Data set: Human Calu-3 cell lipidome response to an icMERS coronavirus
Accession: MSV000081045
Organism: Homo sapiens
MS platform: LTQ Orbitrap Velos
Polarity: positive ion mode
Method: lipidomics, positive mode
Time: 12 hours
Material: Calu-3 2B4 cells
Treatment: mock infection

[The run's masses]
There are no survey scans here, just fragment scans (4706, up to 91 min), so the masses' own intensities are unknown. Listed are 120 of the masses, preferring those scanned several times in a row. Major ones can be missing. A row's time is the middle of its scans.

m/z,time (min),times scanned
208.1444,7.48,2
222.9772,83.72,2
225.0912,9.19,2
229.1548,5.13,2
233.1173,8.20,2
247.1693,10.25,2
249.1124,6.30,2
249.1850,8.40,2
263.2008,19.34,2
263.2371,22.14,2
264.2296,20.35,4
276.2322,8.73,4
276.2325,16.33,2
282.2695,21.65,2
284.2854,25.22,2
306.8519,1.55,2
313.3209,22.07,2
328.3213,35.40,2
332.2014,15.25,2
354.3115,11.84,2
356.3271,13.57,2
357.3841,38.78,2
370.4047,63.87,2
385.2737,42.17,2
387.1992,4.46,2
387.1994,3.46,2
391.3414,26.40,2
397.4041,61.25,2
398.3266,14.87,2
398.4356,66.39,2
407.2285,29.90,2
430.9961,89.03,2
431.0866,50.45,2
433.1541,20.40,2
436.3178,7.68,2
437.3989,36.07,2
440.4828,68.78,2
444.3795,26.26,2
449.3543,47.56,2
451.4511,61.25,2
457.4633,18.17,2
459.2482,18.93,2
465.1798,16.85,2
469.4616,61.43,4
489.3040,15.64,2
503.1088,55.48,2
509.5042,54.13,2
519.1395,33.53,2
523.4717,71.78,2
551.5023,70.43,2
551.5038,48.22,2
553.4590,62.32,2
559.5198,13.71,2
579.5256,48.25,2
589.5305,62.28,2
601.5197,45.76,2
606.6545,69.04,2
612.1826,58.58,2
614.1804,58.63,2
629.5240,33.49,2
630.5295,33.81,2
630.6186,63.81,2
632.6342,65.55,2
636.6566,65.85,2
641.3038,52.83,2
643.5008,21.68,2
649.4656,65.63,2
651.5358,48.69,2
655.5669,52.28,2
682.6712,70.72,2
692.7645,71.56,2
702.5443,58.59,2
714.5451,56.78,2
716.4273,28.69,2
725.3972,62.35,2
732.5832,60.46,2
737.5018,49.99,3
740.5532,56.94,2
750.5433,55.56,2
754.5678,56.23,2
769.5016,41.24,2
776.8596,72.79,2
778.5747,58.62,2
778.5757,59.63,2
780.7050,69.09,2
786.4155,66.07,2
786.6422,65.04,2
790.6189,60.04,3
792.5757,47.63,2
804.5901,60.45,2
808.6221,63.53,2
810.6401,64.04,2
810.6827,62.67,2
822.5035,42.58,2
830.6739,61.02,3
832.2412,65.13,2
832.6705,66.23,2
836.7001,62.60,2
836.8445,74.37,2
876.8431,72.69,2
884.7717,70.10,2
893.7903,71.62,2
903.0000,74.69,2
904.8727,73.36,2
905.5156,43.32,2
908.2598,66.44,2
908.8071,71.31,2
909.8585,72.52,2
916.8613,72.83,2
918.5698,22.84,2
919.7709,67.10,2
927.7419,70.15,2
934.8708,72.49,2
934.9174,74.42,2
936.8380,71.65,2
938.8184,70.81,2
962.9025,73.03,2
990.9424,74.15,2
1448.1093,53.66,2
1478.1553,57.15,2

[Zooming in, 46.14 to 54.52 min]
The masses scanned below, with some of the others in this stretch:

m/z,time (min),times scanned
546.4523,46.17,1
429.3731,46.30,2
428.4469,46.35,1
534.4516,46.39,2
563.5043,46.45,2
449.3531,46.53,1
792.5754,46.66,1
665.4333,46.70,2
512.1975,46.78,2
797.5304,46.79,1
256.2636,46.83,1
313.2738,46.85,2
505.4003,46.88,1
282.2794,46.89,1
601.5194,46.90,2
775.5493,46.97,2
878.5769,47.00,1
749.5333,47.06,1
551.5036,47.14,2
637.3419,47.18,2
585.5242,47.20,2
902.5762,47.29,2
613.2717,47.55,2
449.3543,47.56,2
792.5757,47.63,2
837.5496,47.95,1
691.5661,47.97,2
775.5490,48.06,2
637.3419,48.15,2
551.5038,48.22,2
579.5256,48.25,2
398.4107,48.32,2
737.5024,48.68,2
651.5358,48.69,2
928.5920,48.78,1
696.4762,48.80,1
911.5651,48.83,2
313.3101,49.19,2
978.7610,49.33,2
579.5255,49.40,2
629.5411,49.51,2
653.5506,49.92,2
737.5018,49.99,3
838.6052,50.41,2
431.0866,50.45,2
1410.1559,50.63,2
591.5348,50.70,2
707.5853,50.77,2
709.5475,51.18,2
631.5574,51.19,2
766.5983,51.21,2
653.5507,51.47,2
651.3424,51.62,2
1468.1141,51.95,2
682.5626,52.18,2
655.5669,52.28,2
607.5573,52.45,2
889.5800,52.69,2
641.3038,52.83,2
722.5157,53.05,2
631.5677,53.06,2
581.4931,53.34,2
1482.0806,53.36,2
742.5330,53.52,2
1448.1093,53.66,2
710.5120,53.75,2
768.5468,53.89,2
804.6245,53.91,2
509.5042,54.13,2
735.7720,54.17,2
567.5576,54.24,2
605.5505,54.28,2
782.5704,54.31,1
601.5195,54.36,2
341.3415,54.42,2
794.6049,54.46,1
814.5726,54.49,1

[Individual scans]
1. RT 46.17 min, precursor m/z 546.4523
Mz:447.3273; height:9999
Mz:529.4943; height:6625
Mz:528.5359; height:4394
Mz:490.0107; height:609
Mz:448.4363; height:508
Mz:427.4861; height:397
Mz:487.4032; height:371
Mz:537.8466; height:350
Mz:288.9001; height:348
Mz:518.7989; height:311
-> Best ion formula, uncertain: C34H60NO4+. A better scan would help confirm this. Some main peaks are unassigned, so the spectrum may be mixed.

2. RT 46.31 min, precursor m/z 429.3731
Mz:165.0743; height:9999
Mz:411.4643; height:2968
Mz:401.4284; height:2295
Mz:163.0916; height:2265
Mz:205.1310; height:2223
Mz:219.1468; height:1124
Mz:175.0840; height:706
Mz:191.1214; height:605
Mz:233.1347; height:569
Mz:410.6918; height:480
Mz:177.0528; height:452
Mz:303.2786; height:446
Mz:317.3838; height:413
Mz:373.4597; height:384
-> Ion formula C29H49O2+; adduct and structure open. A better scan would help confirm this. Some main peaks are unassigned, so the spectrum may be mixed.

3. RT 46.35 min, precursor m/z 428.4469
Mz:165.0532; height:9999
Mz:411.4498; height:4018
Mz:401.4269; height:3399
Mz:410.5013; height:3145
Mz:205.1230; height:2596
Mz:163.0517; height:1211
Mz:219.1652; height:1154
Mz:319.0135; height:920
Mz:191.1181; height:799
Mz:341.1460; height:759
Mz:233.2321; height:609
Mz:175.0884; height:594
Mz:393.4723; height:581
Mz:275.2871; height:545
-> Ion formula C27H58NO2+; adduct and structure open. A better scan would help confirm this.

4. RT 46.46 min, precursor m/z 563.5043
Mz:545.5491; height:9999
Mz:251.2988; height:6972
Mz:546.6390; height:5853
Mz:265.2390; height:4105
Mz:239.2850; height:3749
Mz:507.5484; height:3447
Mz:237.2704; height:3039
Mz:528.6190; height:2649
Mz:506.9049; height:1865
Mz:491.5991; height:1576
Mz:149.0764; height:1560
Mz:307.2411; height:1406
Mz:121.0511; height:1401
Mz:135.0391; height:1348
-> Ion formula C36H67O4+; adduct and structure open. A better scan would help confirm this. Some main peaks are unassigned, so the spectrum may be mixed.

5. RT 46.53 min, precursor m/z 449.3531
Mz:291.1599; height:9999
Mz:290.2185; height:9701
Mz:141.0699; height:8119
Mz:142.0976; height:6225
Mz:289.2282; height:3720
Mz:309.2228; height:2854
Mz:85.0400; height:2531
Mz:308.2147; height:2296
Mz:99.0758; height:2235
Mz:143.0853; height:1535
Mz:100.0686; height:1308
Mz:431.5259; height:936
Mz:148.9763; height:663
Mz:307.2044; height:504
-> Fragments with one fitting formula: 143.0853 C11H11+, 142.0976 C6H12N3O+, 141.0699 C11H9+, 85.0400 C3H5N2O+.

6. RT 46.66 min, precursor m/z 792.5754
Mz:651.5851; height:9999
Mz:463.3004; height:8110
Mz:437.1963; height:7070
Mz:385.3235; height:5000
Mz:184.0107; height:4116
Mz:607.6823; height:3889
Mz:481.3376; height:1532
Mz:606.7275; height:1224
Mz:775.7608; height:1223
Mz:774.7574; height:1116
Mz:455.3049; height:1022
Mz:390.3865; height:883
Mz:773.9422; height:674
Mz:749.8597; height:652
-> Best ion formula, uncertain: C42H83NO10P+.

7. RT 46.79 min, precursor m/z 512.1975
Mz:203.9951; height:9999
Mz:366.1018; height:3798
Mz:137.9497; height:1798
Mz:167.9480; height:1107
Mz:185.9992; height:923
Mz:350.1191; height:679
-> Ion formula C20H34NO14+; adduct and structure open. A better scan would help confirm this. Some main peaks are unassigned, so the spectrum may be mixed.

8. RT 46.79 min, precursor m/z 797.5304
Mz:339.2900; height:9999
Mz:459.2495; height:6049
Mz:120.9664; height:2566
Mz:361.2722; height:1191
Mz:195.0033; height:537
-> Best ion formula, uncertain: C42H79NaO10P+.
Peak assignments: 459.2495 = C21H41NaO7P+; 361.2722 = C21H38NaO3+; 339.2900 = C21H39O3+; 195.0033 = C3H9NaO6P+

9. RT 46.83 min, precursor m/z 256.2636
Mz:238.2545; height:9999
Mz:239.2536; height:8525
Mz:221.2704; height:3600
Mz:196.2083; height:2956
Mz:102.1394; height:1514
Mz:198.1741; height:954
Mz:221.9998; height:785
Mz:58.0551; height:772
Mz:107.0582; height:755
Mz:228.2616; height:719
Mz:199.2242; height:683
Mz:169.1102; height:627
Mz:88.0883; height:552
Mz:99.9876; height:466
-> Best ion formula, uncertain: C16H34NO+.

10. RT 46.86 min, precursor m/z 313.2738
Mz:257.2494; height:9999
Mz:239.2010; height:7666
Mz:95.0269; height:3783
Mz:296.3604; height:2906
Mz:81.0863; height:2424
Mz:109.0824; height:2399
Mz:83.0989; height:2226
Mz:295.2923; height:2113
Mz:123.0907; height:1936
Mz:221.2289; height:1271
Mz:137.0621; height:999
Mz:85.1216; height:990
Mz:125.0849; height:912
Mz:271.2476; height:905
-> Best ion formula, uncertain: C19H37O3+.

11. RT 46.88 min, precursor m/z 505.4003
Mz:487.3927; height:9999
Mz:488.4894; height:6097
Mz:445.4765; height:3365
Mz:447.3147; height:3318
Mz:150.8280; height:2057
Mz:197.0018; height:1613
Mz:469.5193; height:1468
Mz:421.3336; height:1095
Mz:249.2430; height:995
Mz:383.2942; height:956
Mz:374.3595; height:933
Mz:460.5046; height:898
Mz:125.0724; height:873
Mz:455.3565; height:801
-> Best ion formula, uncertain: C30H53N2O4+.

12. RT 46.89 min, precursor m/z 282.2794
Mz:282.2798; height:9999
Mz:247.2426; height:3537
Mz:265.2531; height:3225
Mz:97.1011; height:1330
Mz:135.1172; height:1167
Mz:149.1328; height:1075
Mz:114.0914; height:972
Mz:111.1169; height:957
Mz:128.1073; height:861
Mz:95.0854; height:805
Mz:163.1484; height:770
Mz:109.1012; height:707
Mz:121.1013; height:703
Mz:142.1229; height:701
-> Tentatively the lipid FA 18:1 amide (C18H35NO, [M+H]+). Confidence 0.61.
Peak assignments: 282.2798 = precursor; 265.2531 = C18H33O+; 247.2426 = C18H31+; 149.1328 = C11H17+; 142.1229 = C8H16NO+; 135.1172 = C10H15+; 128.1073 = C7H14NO+; 121.1013 = C9H13+; 114.0914 = C6H12NO+; 111.1169 = C8H15+; 109.1012 = C8H13+; 97.1011 = C7H13+; 95.0854 = C7H11+

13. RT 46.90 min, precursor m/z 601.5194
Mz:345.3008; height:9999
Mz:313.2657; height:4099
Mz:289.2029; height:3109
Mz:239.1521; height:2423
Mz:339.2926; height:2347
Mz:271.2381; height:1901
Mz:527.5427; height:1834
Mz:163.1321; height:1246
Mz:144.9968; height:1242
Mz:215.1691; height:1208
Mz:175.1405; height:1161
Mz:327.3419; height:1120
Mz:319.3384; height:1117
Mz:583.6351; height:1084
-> Best ion formula, uncertain: C39H69O4+.

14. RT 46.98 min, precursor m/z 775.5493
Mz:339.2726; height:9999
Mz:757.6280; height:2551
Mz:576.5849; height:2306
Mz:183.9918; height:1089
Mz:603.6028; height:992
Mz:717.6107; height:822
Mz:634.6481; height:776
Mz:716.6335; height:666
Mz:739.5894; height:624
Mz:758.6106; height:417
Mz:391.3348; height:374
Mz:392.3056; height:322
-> Best ion formula, uncertain: C42H80O10P+. A better scan would help confirm this. Some main peaks are unassigned, so the spectrum may be mixed.

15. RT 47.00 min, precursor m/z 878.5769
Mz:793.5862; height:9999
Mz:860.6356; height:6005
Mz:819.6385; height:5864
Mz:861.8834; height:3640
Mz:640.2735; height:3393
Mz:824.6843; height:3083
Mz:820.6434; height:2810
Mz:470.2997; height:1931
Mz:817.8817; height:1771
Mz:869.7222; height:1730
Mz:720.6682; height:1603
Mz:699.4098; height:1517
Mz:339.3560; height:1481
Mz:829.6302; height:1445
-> Ion formula C45H85NO13P+; adduct and structure open. Another ion of the same compound would help confirm this. Some main peaks are unassigned, so the spectrum may be mixed.

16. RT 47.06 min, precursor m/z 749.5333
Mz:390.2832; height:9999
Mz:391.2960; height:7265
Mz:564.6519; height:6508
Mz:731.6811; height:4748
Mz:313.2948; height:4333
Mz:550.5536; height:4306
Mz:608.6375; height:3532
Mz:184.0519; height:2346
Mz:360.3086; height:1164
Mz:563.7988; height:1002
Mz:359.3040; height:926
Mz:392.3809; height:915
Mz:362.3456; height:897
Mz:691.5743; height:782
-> Best ion formula, uncertain: C40H78O10P+. A better scan would help confirm this. Some main peaks are unassigned, so the spectrum may be mixed.

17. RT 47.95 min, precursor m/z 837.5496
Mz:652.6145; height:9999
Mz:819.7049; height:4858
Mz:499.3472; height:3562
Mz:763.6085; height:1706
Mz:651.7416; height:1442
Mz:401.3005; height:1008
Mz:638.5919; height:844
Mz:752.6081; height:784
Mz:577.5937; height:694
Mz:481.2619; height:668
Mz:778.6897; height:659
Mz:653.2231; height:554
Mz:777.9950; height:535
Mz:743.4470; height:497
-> Best ion formula, uncertain: C43H82O13P+. Another ion of the same compound would help confirm this. Some main peaks are unassigned, so the spectrum may be mixed.

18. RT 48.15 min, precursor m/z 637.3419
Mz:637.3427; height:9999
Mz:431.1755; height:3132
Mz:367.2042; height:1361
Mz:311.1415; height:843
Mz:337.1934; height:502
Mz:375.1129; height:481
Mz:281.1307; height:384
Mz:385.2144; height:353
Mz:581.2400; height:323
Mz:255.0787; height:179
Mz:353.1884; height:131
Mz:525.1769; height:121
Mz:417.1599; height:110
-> Tentative formulas, best first: C34H55O7P2+ 0.67. If right, neutral C34H54O7P2, [M+H]+. If C34H55O7P2+: fragment formulas: 431.1755 C20H33O6P2+, 375.1129 C16H25O6P2+, 367.2042 C20H32O4P+, 353.1884 C19H30O4P+, 337.1934 C19H30O3P+, 311.1415 C16H24O4P+, 281.1307 C15H22O3P+, 255.0787 C12H16O4P+.

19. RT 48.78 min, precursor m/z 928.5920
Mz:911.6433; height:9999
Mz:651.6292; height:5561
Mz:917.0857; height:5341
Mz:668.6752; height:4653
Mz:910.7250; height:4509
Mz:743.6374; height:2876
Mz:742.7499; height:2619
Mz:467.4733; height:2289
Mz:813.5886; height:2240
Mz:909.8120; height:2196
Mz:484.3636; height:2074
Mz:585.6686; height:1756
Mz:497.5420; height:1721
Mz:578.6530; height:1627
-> Best ion formula, uncertain: C49H87NO13P+.

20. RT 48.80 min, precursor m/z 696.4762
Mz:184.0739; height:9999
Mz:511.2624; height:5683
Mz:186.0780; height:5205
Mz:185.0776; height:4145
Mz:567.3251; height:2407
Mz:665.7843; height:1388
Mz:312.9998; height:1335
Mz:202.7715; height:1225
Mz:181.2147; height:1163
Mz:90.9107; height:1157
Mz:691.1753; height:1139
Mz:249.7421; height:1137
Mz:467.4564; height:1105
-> Best ion formula, uncertain: C42H67NO5P+. A better scan would help confirm this.

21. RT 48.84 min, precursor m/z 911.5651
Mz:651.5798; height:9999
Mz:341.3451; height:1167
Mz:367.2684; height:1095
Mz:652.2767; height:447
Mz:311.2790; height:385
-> Ion formula C49H84O13P+; adduct and structure open. A better scan would help confirm this.

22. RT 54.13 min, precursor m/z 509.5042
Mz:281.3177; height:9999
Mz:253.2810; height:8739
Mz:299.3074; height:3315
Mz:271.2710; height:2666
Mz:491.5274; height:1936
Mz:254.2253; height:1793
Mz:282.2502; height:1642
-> Ion formula C32H65N2O2+; adduct and structure open. A better scan would help confirm this.

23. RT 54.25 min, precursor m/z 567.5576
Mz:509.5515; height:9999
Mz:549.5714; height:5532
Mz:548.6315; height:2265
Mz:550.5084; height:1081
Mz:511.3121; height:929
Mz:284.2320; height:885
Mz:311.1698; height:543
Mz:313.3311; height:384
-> Likely inorganic or metal-containing ion. A better scan would help confirm this. Confidence 0.78.

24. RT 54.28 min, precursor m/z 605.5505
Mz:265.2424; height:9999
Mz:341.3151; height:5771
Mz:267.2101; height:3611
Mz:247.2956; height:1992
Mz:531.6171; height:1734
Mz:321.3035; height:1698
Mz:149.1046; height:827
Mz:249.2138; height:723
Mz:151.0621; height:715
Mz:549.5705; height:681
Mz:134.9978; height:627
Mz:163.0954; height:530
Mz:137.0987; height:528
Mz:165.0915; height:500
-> Ion formula C39H73O4+; adduct and structure open. A better scan would help confirm this.

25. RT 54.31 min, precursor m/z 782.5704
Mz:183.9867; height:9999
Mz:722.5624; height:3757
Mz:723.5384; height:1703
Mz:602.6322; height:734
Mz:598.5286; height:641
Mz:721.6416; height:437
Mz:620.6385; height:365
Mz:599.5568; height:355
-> Best ion formula, uncertain: C44H81NO8P+.

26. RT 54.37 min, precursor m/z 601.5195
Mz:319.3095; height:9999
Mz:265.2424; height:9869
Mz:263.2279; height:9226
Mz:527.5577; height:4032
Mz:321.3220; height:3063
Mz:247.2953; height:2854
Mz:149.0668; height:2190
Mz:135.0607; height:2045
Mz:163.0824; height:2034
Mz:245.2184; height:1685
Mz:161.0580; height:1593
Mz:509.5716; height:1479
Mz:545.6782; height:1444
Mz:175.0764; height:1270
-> Best ion formula, uncertain: C39H69O4+. A better scan would help confirm this. Some main peaks are unassigned, so the spectrum may be mixed.

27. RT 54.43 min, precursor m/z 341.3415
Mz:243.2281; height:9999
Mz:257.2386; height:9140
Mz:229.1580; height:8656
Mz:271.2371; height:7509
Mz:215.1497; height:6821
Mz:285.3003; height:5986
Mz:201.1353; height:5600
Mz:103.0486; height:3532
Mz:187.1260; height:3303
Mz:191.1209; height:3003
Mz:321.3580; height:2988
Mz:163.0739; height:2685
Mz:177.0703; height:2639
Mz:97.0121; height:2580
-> Ion formula C22H45O2+; adduct and structure open. A better scan would help confirm this. Some main peaks are unassigned, so the spectrum may be mixed.

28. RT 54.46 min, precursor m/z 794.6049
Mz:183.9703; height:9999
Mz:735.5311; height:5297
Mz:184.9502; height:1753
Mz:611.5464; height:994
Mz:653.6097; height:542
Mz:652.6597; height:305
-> Ion formula C46H85NO7P+; adduct and structure open. A better scan would help confirm this. Some main peaks are unassigned, so the spectrum may be mixed.

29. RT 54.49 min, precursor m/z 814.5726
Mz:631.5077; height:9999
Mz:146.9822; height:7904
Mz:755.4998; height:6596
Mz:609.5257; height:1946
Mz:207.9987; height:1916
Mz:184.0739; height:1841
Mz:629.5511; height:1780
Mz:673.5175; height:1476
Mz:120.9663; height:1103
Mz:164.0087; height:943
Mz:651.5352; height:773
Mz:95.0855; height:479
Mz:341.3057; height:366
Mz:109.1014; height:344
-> Probably PC O-38:6, C46H82NO7P, as [M+Na]+. Confidence 0.78.
Peak assignments: 755.4998 = C43H73NaO7P+; 609.5257 = C41H69O3+; 207.9987 = C3H8NNaO6P+; 164.0087 = C2H8NNaO4P+; 146.9822 = C2H5NaO4P+; 95.0855 = C7H11+

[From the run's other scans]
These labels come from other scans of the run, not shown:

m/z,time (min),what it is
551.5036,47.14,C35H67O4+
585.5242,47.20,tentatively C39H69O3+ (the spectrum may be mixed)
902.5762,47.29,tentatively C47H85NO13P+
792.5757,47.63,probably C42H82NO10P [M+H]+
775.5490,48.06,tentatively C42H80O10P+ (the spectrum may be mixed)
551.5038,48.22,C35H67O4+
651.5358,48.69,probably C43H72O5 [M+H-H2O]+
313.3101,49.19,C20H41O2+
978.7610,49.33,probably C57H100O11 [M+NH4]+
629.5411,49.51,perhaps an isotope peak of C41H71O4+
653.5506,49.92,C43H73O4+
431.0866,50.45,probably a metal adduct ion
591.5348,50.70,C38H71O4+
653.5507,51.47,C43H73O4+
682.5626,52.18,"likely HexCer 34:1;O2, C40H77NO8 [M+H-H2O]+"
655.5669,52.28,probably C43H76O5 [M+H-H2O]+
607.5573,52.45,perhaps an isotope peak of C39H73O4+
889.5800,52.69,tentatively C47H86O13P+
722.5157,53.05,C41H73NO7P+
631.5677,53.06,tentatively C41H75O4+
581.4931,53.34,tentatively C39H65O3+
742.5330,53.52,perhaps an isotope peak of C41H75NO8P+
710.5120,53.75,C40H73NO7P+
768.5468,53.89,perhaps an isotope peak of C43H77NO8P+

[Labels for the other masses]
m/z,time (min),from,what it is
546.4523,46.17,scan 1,tentatively C34H60NO4+ (the spectrum may be mixed)
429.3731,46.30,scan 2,probably C29H49O2+ (the spectrum may be mixed)
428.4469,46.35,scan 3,probably C27H58NO2+
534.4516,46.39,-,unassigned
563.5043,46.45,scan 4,probably C36H67O4+ (the spectrum may be mixed)
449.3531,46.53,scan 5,unassigned
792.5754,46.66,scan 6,tentatively C42H83NO10P+
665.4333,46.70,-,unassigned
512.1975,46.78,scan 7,probably C20H34NO14+ (the spectrum may be mixed)
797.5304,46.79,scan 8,tentatively C42H79NaO10P+
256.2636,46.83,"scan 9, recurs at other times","tentatively C16H34NO+ (perhaps background, or a peak's tail)"
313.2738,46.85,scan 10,tentatively C19H37O3+
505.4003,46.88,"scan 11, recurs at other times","tentatively C30H53N2O4+ (perhaps background, or a peak's tail)"
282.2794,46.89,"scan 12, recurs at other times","tentatively FA 18:1 amide, C18H35NO [M+H]+, usually a lab contaminant (perhaps background, or a peak's tail)"
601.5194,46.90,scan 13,tentatively C39H69O4+
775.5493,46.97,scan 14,tentatively C42H80O10P+ (the spectrum may be mixed)
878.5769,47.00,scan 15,probably C45H85NO13P+ (the spectrum may be mixed)
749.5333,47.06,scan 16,tentatively C40H78O10P+ (the spectrum may be mixed)
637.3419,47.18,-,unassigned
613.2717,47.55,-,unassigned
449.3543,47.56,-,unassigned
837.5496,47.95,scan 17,tentatively C43H82O13P+ (the spectrum may be mixed)
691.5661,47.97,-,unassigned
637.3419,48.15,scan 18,unassigned
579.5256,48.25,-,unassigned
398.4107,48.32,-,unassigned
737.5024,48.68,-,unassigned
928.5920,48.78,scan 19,tentatively C49H87NO13P+
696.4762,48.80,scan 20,tentatively C42H67NO5P+
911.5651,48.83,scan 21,probably C49H84O13P+
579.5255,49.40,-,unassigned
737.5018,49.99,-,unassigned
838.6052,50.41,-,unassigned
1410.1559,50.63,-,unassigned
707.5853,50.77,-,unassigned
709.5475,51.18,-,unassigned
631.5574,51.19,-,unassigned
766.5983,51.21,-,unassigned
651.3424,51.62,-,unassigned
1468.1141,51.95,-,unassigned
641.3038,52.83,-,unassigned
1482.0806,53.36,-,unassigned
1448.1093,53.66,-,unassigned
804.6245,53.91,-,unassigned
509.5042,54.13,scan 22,probably C32H65N2O2+
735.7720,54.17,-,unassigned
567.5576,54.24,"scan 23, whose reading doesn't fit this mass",unassigned
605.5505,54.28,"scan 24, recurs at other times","probably C39H73O4+ (perhaps background, or a peak's tail)"
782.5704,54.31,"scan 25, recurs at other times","tentatively C44H81NO8P+ (perhaps background, or a peak's tail)"
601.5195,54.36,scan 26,tentatively C39H69O4+ (the spectrum may be mixed)
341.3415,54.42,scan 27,probably C22H45O2+ (the spectrum may be mixed)
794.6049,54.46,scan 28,probably C46H85NO7P+ (the spectrum may be mixed)
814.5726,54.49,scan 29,"likely PC O-38:6, C46H82NO7P [M+Na]+"